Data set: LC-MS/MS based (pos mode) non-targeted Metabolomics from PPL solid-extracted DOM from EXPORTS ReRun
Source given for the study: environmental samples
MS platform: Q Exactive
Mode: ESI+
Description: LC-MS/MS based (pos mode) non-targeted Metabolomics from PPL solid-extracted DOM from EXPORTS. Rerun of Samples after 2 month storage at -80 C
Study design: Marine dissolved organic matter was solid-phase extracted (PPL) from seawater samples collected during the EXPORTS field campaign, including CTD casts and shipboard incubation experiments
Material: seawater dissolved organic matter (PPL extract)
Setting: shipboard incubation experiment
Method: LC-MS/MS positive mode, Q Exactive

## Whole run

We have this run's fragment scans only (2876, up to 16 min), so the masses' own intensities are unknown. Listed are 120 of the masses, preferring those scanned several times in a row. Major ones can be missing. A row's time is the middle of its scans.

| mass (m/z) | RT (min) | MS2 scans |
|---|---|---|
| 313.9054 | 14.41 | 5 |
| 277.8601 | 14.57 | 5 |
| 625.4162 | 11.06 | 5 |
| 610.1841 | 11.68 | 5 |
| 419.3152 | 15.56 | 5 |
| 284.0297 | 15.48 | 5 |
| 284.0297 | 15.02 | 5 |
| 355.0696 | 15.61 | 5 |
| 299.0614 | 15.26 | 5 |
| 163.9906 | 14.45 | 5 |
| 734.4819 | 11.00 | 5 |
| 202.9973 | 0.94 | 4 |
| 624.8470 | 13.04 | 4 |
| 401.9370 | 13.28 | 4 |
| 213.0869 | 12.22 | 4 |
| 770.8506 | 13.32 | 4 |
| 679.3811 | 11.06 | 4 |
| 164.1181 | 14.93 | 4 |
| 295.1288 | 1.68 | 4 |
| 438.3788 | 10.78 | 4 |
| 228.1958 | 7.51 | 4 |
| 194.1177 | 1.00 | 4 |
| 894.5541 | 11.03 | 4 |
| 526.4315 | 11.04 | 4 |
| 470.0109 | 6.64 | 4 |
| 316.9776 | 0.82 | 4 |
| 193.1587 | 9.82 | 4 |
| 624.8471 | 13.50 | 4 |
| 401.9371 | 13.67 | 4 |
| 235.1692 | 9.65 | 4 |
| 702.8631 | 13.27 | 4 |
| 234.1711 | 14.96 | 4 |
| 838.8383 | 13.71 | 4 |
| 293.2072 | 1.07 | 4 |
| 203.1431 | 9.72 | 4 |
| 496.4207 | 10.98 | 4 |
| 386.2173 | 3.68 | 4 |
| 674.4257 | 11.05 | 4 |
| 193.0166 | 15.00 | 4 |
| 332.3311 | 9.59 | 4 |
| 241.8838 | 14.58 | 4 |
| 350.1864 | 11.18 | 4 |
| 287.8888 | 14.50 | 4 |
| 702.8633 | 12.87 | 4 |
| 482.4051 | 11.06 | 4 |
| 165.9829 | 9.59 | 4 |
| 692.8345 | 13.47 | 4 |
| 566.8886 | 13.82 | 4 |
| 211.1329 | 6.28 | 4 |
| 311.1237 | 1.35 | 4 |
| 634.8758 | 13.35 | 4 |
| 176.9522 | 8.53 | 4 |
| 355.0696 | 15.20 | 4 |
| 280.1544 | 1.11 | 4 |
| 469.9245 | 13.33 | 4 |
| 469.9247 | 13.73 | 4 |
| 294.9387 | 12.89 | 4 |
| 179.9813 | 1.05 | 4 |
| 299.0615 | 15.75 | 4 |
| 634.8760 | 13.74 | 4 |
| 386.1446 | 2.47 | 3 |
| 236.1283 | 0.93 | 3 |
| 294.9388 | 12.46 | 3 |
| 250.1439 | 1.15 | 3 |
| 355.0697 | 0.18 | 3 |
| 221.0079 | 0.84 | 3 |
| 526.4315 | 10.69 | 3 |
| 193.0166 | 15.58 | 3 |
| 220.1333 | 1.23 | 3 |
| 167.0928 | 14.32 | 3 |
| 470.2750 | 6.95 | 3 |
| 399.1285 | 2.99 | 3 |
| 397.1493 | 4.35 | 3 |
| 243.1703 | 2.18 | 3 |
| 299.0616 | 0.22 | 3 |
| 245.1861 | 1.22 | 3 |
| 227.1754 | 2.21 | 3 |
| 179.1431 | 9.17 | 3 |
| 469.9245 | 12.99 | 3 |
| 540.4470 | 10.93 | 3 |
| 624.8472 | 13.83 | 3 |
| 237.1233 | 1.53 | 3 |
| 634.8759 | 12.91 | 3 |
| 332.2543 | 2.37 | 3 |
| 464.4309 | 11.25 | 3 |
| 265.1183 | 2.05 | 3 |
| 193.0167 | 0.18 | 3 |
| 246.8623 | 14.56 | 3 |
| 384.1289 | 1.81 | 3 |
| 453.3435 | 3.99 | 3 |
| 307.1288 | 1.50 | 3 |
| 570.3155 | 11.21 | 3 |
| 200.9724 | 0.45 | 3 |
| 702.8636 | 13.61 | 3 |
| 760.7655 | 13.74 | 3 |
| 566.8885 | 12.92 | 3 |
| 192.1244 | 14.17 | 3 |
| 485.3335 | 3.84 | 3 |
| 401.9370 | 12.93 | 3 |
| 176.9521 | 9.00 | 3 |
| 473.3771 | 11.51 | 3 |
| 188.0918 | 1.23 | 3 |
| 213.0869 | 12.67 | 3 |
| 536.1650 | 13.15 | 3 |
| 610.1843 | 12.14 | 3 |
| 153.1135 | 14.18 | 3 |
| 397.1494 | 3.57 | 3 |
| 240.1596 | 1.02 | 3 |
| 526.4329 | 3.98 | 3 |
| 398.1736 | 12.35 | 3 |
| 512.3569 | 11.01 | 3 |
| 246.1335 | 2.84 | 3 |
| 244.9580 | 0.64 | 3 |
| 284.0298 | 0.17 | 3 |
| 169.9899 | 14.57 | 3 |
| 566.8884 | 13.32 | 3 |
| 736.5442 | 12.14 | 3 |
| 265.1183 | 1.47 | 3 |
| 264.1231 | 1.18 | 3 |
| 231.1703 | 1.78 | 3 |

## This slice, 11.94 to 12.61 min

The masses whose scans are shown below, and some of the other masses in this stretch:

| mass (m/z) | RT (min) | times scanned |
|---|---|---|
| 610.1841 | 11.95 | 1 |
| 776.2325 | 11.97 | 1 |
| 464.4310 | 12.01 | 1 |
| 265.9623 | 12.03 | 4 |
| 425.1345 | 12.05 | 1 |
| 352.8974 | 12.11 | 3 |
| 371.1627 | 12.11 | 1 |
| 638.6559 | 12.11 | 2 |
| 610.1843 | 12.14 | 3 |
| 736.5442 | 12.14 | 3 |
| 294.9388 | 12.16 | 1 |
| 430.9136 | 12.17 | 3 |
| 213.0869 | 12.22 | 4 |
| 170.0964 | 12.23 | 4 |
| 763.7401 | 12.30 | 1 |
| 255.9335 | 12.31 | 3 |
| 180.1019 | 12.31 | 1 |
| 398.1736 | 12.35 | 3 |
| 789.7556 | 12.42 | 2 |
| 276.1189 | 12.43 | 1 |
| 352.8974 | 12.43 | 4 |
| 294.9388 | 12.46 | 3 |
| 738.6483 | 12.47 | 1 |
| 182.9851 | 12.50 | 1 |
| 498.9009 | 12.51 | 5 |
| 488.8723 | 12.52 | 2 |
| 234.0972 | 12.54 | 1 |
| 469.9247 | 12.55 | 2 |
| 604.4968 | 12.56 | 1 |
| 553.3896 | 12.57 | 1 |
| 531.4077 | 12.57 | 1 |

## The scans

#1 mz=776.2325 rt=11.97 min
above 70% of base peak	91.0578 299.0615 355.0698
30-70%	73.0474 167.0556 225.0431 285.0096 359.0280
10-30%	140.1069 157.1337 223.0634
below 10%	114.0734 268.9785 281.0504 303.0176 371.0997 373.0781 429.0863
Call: Reads as siloxane background ion.

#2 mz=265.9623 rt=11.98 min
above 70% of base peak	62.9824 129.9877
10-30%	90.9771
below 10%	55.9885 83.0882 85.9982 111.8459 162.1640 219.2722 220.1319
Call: Reads as inorganic or metal-containing ion.

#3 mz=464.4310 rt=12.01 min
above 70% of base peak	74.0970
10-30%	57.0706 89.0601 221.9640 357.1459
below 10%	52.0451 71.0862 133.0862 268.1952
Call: The ion is C26H58NO5+. Class: Organooxygen compounds. This scan alone may not settle the call.
Peak assignments:
- 71.0862: C5H11+
- 57.0706: C4H9+

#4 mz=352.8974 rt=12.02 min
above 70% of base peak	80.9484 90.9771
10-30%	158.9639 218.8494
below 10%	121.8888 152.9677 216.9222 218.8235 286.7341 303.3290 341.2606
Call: Reads as inorganic or metal-containing ion.

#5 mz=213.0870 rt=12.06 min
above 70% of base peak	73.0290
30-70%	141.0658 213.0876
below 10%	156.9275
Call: Likely formula C9H12N2O4 ([M+H]+, ion C9H13N2O4+).
Peak assignments:
- 213.0876: C9H13N2O4+ (precursor)
- 141.0658: C6H9N2O2+ (loss of C3H4O2)
- 73.0290: C3H5O2+

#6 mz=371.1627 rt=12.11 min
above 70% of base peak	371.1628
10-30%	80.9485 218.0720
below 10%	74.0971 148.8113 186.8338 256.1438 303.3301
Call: Reads as siloxane background ion. This scan alone may not settle the call.

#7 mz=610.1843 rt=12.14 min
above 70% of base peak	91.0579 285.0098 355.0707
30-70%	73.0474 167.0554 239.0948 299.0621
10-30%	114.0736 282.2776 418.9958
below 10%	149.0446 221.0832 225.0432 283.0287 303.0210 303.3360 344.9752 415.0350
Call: Reads as siloxane background ion.

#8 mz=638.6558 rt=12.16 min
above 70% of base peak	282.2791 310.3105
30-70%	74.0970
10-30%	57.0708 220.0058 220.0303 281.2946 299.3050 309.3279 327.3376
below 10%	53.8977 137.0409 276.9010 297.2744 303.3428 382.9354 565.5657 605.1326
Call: Small ions: 74.0970 C4H12N+. Candidate ion formulas, none certain: C40H84N3O2+, score 0.21. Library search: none.

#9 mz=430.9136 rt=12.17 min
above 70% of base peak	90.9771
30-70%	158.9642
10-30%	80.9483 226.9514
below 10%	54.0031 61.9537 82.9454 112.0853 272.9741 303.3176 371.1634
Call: Reads as salt cluster ion.

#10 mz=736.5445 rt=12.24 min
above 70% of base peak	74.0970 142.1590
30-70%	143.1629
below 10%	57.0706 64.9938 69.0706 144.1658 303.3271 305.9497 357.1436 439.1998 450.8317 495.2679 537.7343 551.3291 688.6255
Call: Small ions: 142.1590 C9H20N+, 74.0970 C4H12N+. No confident formula. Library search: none.

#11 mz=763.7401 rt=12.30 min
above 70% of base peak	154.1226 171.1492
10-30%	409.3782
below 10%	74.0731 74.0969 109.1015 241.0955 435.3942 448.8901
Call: Small ions: 171.1492 C9H19N2O+, 154.1226 C9H16NO+, 109.1015 C8H13+, 74.0969 C4H12N+. No confident formula. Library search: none.

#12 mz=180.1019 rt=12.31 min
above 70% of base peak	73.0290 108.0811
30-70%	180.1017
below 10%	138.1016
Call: The ion is C10H14NO2+.
Possible structures for C10H13NO2 [M+H]+ (probability):
- 3-hydroxy-N-(4-methylphenyl)propanamide, Cc1ccc(NC(=O)CCO)cc1, p=0.07
- 5-(3-hydroxypropionyl)-2,3-dihydro-1H-pyrrolizine, O=C(CCO)c1ccc2n1CCC2, p=0.03
- not listed, p=0.90
Peak assignments:
- 180.1017: C10H14NO2+ (precursor)
- 108.0811: C7H10N+ (loss of C3H4O2)
- 73.0290: C3H5O2+

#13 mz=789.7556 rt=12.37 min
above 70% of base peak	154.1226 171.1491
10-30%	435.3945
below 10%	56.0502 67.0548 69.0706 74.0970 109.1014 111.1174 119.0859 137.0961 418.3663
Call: Small ions: 171.1491 C9H19N2O+, 154.1226 C9H16NO+, 109.1014 C8H13+. No confident formula. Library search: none.

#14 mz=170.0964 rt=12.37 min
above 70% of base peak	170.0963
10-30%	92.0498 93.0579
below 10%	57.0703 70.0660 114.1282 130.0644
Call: The ion is C12H12N+. Class: Benzene and substituted derivatives.
Peak assignments:
- 170.0963: C12H12N+ (precursor)
- 93.0579: C6H7N+•
- 92.0498: C6H6N+ (loss of C6H6)
- 70.0660: C4H8N+

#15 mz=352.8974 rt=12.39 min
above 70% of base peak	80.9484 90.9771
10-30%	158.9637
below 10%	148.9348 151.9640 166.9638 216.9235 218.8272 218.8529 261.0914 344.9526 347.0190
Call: Reads as inorganic or metal-containing ion.

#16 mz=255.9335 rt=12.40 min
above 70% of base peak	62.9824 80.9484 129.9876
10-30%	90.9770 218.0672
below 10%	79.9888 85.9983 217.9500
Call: Reads as inorganic or metal-containing ion.

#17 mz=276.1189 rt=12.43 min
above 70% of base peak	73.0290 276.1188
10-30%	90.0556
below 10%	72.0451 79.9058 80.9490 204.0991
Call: The ion is C10H18N3O6+.
Peak assignments:
- 276.1188: C10H18N3O6+ (precursor)
- 204.0991: C7H14N3O4+ (loss of C3H4O2)
- 90.0556: C3H8NO2+
- 73.0290: C3H5O2+
- 72.0451: C3H6NO+

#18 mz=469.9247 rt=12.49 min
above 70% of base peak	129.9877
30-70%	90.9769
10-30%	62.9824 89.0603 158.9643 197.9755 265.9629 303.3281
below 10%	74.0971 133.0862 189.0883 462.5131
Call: Reads as inorganic or metal-containing ion.

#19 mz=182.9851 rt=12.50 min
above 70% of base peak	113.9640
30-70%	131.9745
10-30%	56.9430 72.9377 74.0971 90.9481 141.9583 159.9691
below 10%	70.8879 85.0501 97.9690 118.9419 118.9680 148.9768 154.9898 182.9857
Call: Reads as inorganic or metal-containing ion.

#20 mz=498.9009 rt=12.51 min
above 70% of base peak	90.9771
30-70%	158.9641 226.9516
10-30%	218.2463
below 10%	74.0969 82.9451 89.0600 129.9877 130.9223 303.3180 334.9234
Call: Reads as salt cluster ion.

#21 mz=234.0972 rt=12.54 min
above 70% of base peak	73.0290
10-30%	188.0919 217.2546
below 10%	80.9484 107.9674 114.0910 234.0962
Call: The ion is C9H16NO6+.
Peak assignments:
- 234.0962: C9H16NO6+ (precursor)
- 188.0919: C8H14NO4+ (loss of CH2O2)
- 73.0290: C3H5O2+

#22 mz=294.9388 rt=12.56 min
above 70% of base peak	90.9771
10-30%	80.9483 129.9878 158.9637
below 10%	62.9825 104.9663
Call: Reads as salt cluster ion.

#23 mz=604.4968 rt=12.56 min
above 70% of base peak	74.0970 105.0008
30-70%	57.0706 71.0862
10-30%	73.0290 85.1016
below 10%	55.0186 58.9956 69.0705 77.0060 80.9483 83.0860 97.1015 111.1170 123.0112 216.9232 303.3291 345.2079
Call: Best ion formula, uncertain: C34H70NO5S+.
Peak assignments:
- 123.0112: C3H7O3S+
- 111.1170: C8H15+
- 105.0008: C3H5O2S+
- 97.1015: C7H13+
- 85.1016: C6H13+
- 77.0060: C2H5OS+
- 73.0290: C3H5O2+
- 71.0862: C5H11+
- 69.0705: C5H9+
- 57.0706: C4H9+

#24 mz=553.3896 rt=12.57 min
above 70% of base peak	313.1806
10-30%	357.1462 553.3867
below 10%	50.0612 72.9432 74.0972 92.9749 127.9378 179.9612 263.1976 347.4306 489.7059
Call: Likely CCCCCCCCCCCCOC(=O)CCSCCC(=O)OCCCCCCC(O)CCCCC or a close isomer (C30H58O5S, [M+Na]+). Class: Carboxylic acids and derivatives. This ion alone may not settle the call.
Peak assignments:
- 553.3867: C30H58NaO5S+ (precursor)
- 313.1806: C15H30NaO3S+

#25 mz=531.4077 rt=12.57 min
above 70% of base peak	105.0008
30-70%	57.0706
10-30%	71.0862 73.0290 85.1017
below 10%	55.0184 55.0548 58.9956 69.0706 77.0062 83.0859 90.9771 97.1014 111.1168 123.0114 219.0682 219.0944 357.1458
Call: Comes out with scan 24, and together they fit one molecule, C30H58O5S, as [M+Na]+ there and [M+H]+ here. Likely CCCCCCCCCCCCOC(=O)CCSCCC(=O)OCCCCCCC(O)CCCCC or a close isomer (C30H58O5S, [M+H]+). Class: Carboxylic acids and derivatives.
Peak assignments:
- 123.0114: C3H7O3S+
- 105.0008: C3H5O2S+
- 97.1014: C7H13+
- 85.1017: C6H13+
- 77.0062: C2H5OS+
- 73.0290: C3H5O2+
- 71.0862: C5H11+
- 69.0706: C5H9+
- 57.0706: C4H9+

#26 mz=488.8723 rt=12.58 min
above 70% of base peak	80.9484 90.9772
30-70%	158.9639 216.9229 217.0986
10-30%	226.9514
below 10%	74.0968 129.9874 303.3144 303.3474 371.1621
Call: Reads as inorganic or metal-containing ion.

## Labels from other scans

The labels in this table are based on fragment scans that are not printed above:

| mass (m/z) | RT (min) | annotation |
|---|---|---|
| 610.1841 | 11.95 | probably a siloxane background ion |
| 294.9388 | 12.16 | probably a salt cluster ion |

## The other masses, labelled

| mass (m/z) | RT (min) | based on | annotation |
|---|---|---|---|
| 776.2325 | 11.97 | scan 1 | probably a siloxane background ion |
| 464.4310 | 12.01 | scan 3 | probably C26H58NO5+ |
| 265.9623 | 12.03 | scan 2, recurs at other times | probably an inorganic or metal-containing ion (perhaps background, or a peak's tail) |
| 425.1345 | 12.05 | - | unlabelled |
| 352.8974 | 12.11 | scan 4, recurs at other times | probably an inorganic or metal-containing ion (perhaps background, or a peak's tail) |
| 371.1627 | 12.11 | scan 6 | probably a siloxane background ion |
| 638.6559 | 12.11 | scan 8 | unlabelled |
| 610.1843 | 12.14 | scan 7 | probably a siloxane background ion |
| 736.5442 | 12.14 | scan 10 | unlabelled |
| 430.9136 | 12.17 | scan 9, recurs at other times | probably a salt cluster ion (perhaps background, or a peak's tail) |
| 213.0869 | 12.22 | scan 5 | probably C9H12N2O4 [M+H]+ |
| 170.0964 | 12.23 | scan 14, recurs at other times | C12H12N+ (perhaps background, or a peak's tail) |
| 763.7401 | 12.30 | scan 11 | unlabelled |
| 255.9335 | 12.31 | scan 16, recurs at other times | probably an inorganic or metal-containing ion (perhaps background, or a peak's tail) |
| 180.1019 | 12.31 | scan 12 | C10H14NO2+ |
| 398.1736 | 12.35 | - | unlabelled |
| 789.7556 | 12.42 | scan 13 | unlabelled |
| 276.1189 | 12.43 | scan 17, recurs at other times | C10H18N3O6+ (perhaps background, or a peak's tail) |
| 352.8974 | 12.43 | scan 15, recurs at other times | probably an inorganic or metal-containing ion (perhaps background, or a peak's tail) |
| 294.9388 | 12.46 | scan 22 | probably a salt cluster ion |
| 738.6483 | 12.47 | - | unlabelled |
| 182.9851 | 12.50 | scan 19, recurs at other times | probably an inorganic or metal-containing ion (perhaps background, or a peak's tail) |
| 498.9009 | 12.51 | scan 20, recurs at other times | probably a salt cluster ion (perhaps background, or a peak's tail) |
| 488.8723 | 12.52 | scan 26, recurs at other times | probably an inorganic or metal-containing ion (perhaps background, or a peak's tail) |
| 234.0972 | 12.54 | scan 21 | C9H16NO6+ |
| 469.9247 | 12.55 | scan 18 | probably an inorganic or metal-containing ion |
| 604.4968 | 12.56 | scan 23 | tentatively C34H70NO5S+ |
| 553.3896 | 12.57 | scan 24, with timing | probably [M+Na]+ of the molecule that gives 531.4077 (likely CCCCCCCCCCCCOC(=O)CCSCCC(=O)OCCCCCCC(O)CCCCC or an isomer), usually a lab contaminant |
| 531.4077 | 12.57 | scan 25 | likely CCCCCCCCCCCCOC(=O)CCSCCC(=O)OCCCCCCC(O)CCCCC or an isomer, C30H58O5S [M+H]+, usually a lab contaminant |

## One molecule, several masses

- At 12.57 min, 2 masses probably come from one molecule, likely CCCCCCCCCCCCOC(=O)CCSCCC(=O)OCCCCCCC(O)CCCCC or an isomer (C30H58O5S), usually a lab contaminant: 531.4077 [M+H]+ and 553.3896 [M+Na]+.